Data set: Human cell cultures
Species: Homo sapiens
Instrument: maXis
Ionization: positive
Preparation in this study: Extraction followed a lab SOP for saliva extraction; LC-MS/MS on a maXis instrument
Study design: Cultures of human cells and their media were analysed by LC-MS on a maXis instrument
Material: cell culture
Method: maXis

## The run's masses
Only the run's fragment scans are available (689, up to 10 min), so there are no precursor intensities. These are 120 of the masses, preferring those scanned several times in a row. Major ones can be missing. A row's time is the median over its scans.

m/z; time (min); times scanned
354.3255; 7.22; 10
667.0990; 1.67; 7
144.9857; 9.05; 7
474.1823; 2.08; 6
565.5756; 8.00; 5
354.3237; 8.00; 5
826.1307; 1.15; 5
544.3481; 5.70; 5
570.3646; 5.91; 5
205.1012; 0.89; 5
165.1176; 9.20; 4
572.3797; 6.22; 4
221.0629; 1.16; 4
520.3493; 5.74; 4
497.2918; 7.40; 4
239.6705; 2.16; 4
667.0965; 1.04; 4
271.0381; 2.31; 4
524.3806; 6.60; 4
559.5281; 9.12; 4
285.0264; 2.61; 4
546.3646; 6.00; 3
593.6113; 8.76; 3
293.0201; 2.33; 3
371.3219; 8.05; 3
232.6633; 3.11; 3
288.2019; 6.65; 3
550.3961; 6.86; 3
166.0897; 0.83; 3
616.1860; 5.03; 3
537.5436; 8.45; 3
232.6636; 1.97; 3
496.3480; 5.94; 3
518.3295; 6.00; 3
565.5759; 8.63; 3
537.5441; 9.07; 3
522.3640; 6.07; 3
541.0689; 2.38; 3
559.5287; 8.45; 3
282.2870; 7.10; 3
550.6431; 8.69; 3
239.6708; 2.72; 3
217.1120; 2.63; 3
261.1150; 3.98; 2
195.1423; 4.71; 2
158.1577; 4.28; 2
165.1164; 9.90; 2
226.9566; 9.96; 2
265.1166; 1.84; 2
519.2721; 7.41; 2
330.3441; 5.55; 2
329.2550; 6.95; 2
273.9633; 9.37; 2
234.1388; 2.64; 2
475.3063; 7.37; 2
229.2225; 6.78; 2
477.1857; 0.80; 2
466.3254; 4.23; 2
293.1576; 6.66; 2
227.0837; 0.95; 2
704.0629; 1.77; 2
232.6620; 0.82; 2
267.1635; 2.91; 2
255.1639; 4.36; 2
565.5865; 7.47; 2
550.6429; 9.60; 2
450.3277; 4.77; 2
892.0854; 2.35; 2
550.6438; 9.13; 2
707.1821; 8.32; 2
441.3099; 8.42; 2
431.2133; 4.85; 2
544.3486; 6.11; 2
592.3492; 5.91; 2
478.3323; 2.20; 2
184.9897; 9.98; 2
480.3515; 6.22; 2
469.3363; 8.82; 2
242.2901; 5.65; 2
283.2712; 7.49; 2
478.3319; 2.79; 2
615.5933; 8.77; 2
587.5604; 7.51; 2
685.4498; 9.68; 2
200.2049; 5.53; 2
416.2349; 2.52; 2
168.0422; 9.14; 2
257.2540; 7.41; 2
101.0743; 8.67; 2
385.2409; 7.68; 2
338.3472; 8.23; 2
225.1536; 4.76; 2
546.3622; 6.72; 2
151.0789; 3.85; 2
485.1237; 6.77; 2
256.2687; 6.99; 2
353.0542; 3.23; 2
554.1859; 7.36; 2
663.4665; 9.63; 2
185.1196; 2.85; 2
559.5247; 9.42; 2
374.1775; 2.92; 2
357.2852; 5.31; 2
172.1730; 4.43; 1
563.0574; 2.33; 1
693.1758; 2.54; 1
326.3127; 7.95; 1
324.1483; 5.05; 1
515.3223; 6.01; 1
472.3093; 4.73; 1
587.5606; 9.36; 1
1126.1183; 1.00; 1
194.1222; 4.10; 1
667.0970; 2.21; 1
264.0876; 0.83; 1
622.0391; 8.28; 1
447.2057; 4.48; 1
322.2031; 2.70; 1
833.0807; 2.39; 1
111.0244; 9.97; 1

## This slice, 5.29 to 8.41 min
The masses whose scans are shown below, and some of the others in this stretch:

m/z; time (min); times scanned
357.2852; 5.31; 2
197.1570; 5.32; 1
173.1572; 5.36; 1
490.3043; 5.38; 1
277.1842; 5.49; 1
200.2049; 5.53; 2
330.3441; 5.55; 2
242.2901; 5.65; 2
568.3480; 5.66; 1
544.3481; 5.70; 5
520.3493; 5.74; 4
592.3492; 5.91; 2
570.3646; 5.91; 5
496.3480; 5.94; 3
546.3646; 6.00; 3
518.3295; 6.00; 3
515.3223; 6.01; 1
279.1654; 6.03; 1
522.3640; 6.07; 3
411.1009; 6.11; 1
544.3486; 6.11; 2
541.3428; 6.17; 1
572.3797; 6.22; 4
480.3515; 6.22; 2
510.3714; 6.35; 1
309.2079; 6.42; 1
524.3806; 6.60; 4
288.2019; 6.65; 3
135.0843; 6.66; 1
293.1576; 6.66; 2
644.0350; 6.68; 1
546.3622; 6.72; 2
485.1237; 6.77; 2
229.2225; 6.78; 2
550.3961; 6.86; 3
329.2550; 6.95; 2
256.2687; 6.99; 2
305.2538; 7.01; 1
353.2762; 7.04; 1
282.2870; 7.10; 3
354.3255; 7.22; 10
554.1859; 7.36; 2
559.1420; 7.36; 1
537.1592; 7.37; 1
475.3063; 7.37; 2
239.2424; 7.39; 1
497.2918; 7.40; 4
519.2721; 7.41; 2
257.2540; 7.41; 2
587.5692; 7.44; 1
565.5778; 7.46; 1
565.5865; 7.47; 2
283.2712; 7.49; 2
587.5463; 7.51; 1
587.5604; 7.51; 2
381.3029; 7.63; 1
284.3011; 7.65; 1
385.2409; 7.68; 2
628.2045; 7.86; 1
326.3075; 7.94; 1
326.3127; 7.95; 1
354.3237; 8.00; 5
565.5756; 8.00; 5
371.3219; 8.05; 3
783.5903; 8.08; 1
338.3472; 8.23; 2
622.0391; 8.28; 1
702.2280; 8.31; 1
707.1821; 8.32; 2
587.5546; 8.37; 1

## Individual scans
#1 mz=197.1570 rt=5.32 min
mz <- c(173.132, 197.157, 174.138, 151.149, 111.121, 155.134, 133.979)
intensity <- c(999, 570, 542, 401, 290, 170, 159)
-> Losses from the precursor: CH2O2 to 151.149. By mass alone: 151.149 C11H19+. No formula scored well. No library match.

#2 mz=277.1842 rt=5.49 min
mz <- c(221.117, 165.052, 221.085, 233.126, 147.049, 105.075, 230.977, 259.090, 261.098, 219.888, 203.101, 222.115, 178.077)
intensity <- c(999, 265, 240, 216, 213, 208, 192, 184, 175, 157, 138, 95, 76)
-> Best ion formula, uncertain: C17H25O3+. This spectrum alone may not be enough to confirm it. Some main peaks are unassigned, so the spectrum may be mixed.

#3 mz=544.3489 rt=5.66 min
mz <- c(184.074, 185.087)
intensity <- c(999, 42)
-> A weak lead: LPC 20:4, C28H50NO7P, [M+H]+. This scan alone may not settle the call.

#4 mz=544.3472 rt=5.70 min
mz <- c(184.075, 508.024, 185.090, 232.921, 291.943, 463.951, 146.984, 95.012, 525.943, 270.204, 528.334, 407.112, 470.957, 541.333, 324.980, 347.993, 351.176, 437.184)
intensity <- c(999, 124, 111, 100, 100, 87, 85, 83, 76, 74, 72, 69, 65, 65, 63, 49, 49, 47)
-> Likely the lipid LPC 20:4 (C28H50NO7P, [M+H]+). This scan alone may not settle the call.
Fragment ions: 146.984: C4H4O4P+; 95.012: C5H3O2+

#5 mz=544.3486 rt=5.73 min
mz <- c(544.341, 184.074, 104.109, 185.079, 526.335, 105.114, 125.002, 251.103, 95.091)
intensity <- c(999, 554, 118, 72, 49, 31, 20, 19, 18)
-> Likely the lipid LPC 20:4 (C28H50NO7P, [M+H]+).
Fragment ions: 544.341: C28H51NO7P+ precursor; 526.335: C28H49NO6P+; 104.109: C5H14NO+

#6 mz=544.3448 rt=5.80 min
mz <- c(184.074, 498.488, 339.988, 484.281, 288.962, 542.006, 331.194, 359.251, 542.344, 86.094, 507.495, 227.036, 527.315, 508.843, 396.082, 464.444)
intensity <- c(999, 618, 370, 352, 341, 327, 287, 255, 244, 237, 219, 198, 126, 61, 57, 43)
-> Best ion formula, uncertain: C28H51NO7P+. This scan alone may not settle the call.

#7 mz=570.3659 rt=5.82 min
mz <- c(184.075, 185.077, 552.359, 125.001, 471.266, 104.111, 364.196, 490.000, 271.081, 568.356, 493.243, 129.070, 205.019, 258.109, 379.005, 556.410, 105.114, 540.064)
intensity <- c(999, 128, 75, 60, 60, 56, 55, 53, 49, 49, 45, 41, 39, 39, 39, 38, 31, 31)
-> C30H53NO7P+; most likely C30H52NO7P as [M+H]+. No structure assigned. Class: Glycerophospholipids. This scan alone may not settle the call.
Fragment ions: 471.266: C28H40O4P+; 129.070: C10H9+; 125.001: C2H6O4P+

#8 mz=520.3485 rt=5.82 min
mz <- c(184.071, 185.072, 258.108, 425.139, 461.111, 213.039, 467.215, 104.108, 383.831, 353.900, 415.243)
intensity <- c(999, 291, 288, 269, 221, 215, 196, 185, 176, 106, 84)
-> Best ion formula, uncertain: C26H51NO7P+.

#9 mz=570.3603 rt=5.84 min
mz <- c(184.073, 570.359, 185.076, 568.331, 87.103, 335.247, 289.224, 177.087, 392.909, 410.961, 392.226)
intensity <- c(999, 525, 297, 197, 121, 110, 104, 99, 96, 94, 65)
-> Best ion formula, uncertain: C30H53NO7P+.
Fragment ions: 570.359: C30H53NO7P+ precursor; 184.073: C5H15NO4P+

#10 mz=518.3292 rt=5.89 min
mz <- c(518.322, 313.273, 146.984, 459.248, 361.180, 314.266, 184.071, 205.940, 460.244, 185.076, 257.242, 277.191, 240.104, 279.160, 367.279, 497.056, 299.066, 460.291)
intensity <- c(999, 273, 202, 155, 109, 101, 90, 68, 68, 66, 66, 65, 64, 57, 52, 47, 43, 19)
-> A weak lead: LPC 16:0, C24H50NO7P, [M+Na]+. This scan alone may not settle the call.
Fragment ions: 518.322: C24H50NNaO7P+ precursor; 460.244: C20H40NNaO7P+; 459.248: C21H41NaO7P+; 361.180: C15H31NaO6P+; 313.273: C19H37O3+

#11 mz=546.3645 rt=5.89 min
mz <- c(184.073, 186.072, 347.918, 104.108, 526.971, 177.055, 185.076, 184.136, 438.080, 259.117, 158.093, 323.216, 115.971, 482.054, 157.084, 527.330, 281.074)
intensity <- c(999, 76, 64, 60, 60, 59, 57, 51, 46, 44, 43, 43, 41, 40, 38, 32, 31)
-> Best ion formula, uncertain: C28H53NO7P+. Class: Glycerophospholipids.
Fragment ions: 184.073: C5H15NO4P+; 177.055: C10H9O3+; 104.108: C5H14NO+

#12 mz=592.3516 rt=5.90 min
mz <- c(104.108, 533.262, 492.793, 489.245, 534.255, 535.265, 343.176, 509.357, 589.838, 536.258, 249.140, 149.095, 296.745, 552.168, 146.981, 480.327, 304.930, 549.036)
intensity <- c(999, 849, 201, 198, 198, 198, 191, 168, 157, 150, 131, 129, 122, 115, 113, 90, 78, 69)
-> Appears at about the same time as scan 7, and together they fit one molecule, C30H52NO7P, as [M+H]+ there and [M+Na]+ here. From this scan alone: By mass alone: 104.108 C5H14NO+. Often a marker: 104.108 (choline); isomers are possible. Tentative formulas, best first: C32H50NO9+ 0.15. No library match.

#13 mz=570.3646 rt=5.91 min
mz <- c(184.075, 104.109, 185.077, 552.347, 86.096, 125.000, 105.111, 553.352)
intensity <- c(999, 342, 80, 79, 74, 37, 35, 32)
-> C30H53NO7P+; most likely C30H52NO7P as [M+H]+. No structure assigned. Class: Glycerophospholipids.
Fragment ions: 552.347: C30H51NO6P+; 86.096: C5H12N+

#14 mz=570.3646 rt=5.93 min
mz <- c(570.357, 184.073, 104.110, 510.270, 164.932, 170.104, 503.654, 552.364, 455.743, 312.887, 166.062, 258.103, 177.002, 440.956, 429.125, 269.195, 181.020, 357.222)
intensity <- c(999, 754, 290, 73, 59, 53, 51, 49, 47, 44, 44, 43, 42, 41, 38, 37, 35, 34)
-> A weak lead: LPC 22:5, C30H52NO7P, [M+H]+.
Fragment ions: 570.357: C30H53NO7P+ precursor; 357.222: C19H34O4P+; 184.073: C5H15NO4P+; 166.062: C5H13NO3P+

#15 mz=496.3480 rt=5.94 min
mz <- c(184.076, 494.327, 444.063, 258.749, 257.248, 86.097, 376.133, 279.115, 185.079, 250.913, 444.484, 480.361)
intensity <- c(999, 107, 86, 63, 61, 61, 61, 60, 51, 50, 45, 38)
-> Elutes with scan 10, and together they fit one molecule, C24H50NO7P, as [M+Na]+ there and [M+H]+ here. That would make the ion C24H51NO7P+.
Fragment ions: 257.248: C16H33O2+; 86.097: C5H12N+

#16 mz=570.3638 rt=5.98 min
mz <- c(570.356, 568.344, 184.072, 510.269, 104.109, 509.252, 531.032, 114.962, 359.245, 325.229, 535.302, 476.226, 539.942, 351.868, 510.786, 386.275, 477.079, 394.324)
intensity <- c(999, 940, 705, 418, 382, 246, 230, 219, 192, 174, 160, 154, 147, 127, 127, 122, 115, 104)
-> Best ion formula, uncertain: C30H53NO7P+. This scan alone may not settle the call.

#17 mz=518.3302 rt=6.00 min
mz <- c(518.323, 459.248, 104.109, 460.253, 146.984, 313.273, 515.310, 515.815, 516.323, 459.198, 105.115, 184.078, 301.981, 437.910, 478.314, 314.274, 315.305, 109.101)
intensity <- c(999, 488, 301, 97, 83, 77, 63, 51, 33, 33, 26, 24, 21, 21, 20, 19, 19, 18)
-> Lipid LPC 16:0 (C24H50NO7P, [M+Na]+); chains and positions are not fixed.
Fragment ions: 518.323: C24H50NNaO7P+ precursor; 459.248: C21H41NaO7P+; 313.273: C19H37O3+; 184.078: C12H10NO+; 104.109: C5H14NO+

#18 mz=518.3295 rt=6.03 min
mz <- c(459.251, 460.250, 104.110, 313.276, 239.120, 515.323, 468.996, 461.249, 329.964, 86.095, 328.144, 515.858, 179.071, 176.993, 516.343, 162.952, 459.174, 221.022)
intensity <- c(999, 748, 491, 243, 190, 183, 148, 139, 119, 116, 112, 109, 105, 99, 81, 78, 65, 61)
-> A weak lead: LPC 16:0, C24H50NO7P, [M+Na]+.
Fragment ions: 460.250: C20H40NNaO7P+; 459.251: C21H41NaO7P+; 313.276: C19H37O3+; 179.071: C10H11O3+; 176.993: C3H7NaO5P+

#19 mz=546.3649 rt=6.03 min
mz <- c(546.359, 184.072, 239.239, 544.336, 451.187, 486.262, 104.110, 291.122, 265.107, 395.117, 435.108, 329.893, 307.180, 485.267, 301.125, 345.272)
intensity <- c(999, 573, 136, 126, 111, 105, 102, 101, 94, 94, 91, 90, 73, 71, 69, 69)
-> Ion formula C28H53NO7P+; adduct and structure open. This scan alone may not settle the call.

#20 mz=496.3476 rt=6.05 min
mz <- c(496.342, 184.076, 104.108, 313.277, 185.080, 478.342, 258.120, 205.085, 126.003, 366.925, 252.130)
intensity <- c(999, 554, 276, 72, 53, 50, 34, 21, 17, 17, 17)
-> Elutes with scan 17, and together they fit one molecule, C24H50NO7P, as [M+Na]+ there and [M+H]+ here. The ion is then C24H51NO7P+.
Fragment ions: 496.342: C24H51NO7P+ precursor; 313.277: C19H37O3+; 104.108: C5H14NO+

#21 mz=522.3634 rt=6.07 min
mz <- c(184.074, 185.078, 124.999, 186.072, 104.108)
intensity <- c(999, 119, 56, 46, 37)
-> Ion formula C26H53NO7P+; adduct and structure open. Class: Glycerophospholipids.
Fragment ions: 184.074: C5H15NO4P+; 124.999: C2H6O4P+

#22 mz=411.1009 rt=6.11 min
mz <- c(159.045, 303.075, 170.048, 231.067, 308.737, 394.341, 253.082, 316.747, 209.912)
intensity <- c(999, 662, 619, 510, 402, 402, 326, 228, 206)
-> Tentative formulas, best first: C16H19N4O7S+ 0.12. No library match.

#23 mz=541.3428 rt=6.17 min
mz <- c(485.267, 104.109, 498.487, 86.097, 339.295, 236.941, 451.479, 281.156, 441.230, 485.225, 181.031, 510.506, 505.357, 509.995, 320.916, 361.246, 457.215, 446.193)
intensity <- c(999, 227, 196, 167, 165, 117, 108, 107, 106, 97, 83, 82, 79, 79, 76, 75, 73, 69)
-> By mass alone: 104.109 C5H14NO+, 86.097 C5H12N+. Often a marker: 104.109 (choline), 86.097 (leucine or isoleucine immonium); isomers are possible. No formula scored well. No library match.

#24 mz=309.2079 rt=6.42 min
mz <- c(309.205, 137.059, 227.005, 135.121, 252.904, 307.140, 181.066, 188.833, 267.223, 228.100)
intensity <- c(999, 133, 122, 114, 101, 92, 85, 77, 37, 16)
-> Best ion formula, uncertain: C18H29O4+.

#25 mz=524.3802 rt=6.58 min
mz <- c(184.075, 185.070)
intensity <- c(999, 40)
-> Ion formula C26H55NO7P+; adduct and structure open. Class: Glycerophospholipids.

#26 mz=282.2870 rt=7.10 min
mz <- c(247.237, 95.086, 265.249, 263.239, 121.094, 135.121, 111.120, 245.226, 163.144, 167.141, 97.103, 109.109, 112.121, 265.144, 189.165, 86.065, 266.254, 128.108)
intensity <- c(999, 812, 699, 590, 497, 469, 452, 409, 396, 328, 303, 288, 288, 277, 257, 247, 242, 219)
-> No formula scored well. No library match.

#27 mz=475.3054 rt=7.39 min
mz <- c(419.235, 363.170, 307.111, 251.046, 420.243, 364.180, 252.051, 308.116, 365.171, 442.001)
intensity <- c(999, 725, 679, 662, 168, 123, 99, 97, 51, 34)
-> C28H44O4P+; most likely C28H43O4P as [M+H]+. No structure assigned. Class: Organic phosphoric acids and derivatives.
Fragment ions: 419.235: C24H36O4P+; 363.170: C20H28O4P+; 307.111: C16H20O4P+; 251.046: C12H12O4P+

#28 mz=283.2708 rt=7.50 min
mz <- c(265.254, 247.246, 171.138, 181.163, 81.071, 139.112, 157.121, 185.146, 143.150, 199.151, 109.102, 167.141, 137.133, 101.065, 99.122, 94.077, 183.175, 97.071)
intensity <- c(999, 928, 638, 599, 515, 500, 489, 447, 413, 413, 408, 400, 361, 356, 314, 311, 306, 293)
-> By mass alone: 81.071 C6H9+. No formula scored well. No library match.

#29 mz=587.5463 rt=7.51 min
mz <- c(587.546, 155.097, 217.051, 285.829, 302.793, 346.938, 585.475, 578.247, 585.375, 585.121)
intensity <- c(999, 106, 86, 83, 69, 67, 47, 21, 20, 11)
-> Best ion formula, uncertain: C36H72N2NaO2+. This ion alone may not settle the call.

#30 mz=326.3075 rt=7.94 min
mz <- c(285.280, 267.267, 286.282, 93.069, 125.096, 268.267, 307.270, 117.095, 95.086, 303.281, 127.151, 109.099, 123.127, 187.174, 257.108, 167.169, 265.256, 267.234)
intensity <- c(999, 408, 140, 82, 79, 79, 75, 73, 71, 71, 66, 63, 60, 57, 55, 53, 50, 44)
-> Ion formula C20H40NO2+; adduct and structure open.
Fragment ions: 285.280: C18H37O2+; 268.267: C17H34NO+; 267.267: C18H35O+; 267.234: C17H31O2+; 265.256: C18H33O+; 125.096: C8H13O+; 95.086: C7H11+; 93.069: C7H9+

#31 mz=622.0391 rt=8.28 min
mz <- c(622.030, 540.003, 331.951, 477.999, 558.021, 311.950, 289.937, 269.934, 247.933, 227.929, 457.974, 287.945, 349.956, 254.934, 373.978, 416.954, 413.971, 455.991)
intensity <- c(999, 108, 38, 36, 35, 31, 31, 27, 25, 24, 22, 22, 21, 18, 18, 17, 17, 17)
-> Losses from the precursor: CH2O2 + H2O to 558.021. No formula scored well. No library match.

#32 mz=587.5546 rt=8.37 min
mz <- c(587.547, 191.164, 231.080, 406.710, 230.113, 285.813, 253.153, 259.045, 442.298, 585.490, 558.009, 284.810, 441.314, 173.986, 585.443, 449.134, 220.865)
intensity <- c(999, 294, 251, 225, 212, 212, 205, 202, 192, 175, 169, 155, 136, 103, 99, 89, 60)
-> Ion formula C36H72N2NaO2+; adduct and structure open. This ion alone may not settle the call. Some main peaks are unassigned, so the spectrum may be mixed.

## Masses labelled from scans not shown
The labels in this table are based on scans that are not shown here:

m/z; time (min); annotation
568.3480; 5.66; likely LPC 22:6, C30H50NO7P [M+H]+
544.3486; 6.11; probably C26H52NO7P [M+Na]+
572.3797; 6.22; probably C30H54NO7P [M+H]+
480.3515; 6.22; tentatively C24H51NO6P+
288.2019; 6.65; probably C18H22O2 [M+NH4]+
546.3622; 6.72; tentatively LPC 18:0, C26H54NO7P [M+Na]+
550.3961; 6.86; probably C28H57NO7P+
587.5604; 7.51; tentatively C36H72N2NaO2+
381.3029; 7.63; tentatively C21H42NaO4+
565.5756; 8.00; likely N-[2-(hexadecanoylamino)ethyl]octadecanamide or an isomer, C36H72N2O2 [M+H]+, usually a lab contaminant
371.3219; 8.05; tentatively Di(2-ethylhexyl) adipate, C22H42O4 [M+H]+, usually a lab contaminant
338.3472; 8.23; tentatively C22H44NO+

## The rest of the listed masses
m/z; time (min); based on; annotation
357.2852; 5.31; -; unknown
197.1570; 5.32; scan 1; unknown
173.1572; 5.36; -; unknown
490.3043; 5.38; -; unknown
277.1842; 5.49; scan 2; tentatively C17H25O3+ (the spectrum may be mixed)
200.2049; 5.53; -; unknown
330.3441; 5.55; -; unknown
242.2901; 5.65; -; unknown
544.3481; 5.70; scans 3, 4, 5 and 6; likely LPC 20:4, C28H50NO7P [M+H]+
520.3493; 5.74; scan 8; tentatively C26H51NO7P+
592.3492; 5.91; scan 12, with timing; probably [M+Na]+ of the molecule that gives 570.3646 (tentatively LPC 22:5)
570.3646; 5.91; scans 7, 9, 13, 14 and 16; tentatively LPC 22:5, C30H52NO7P [M+H]+
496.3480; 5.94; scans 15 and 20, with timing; probably [M+H]+ of the molecule that gives 518.3295 (LPC 16:0)
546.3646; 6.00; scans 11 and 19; tentatively C28H53NO7P+
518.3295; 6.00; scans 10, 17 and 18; LPC 16:0, C24H50NO7P [M+Na]+
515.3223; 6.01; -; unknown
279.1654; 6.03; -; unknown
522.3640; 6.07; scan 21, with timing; probably [M+H]+ of the molecule that gives 544.3486 (C26H52NO7P)
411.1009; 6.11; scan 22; unknown
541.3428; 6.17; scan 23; unknown
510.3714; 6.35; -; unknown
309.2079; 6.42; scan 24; tentatively C18H29O4+
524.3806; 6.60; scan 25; C26H55NO7P+
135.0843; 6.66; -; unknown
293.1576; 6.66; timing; probably [M+Na]+ of the molecule that gives 288.2019 (C18H22O2)
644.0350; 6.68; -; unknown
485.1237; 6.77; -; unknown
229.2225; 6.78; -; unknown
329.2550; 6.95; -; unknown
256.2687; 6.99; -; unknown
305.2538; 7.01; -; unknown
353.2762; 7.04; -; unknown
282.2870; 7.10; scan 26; unknown
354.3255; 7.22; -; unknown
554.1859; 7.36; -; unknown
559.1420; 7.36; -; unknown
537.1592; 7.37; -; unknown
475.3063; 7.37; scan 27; probably C28H43O4P [M+H]+
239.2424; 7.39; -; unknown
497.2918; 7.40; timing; probably [M+Na]+ of the molecule that gives 475.3063 (C28H43O4P)
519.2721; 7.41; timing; probably [M+2Na-H]+ of the molecule that gives 475.3063 (C28H43O4P)
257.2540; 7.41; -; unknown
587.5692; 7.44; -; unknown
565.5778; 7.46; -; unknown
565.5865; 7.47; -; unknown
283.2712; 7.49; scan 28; unknown
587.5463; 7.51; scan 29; tentatively C36H72N2NaO2+
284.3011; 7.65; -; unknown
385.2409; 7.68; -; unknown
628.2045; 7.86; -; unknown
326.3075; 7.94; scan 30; C20H40NO2+
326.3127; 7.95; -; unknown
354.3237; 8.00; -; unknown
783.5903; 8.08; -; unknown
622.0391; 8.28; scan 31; unknown
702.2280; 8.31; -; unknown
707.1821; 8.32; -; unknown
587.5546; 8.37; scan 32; probably C36H72N2NaO2+ (the spectrum may be mixed)

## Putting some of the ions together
- At 5.91 min, 2 masses probably come from one molecule, tentatively LPC 22:5 (C30H52NO7P): 570.3646 [M+H]+ and 592.3492 [M+Na]+.
- At 6.00 min, 2 masses probably come from one molecule, LPC 16:0 (C24H50NO7P): 518.3295 [M+Na]+ and 496.3480 [M+H]+.
- At 6.11 min, 2 masses probably come from one molecule, C26H52NO7P: 544.3486 [M+Na]+ and 522.3640 [M+H]+.
- At 6.65 min, 2 masses probably come from one molecule, C18H22O2: 288.2019 [M+NH4]+ and 293.1576 [M+Na]+.
- At 7.37 min, 3 masses probably come from one molecule, C28H43O4P: 475.3063 [M+H]+, 497.2918 [M+Na]+ and 519.2721 [M+2Na-H]+.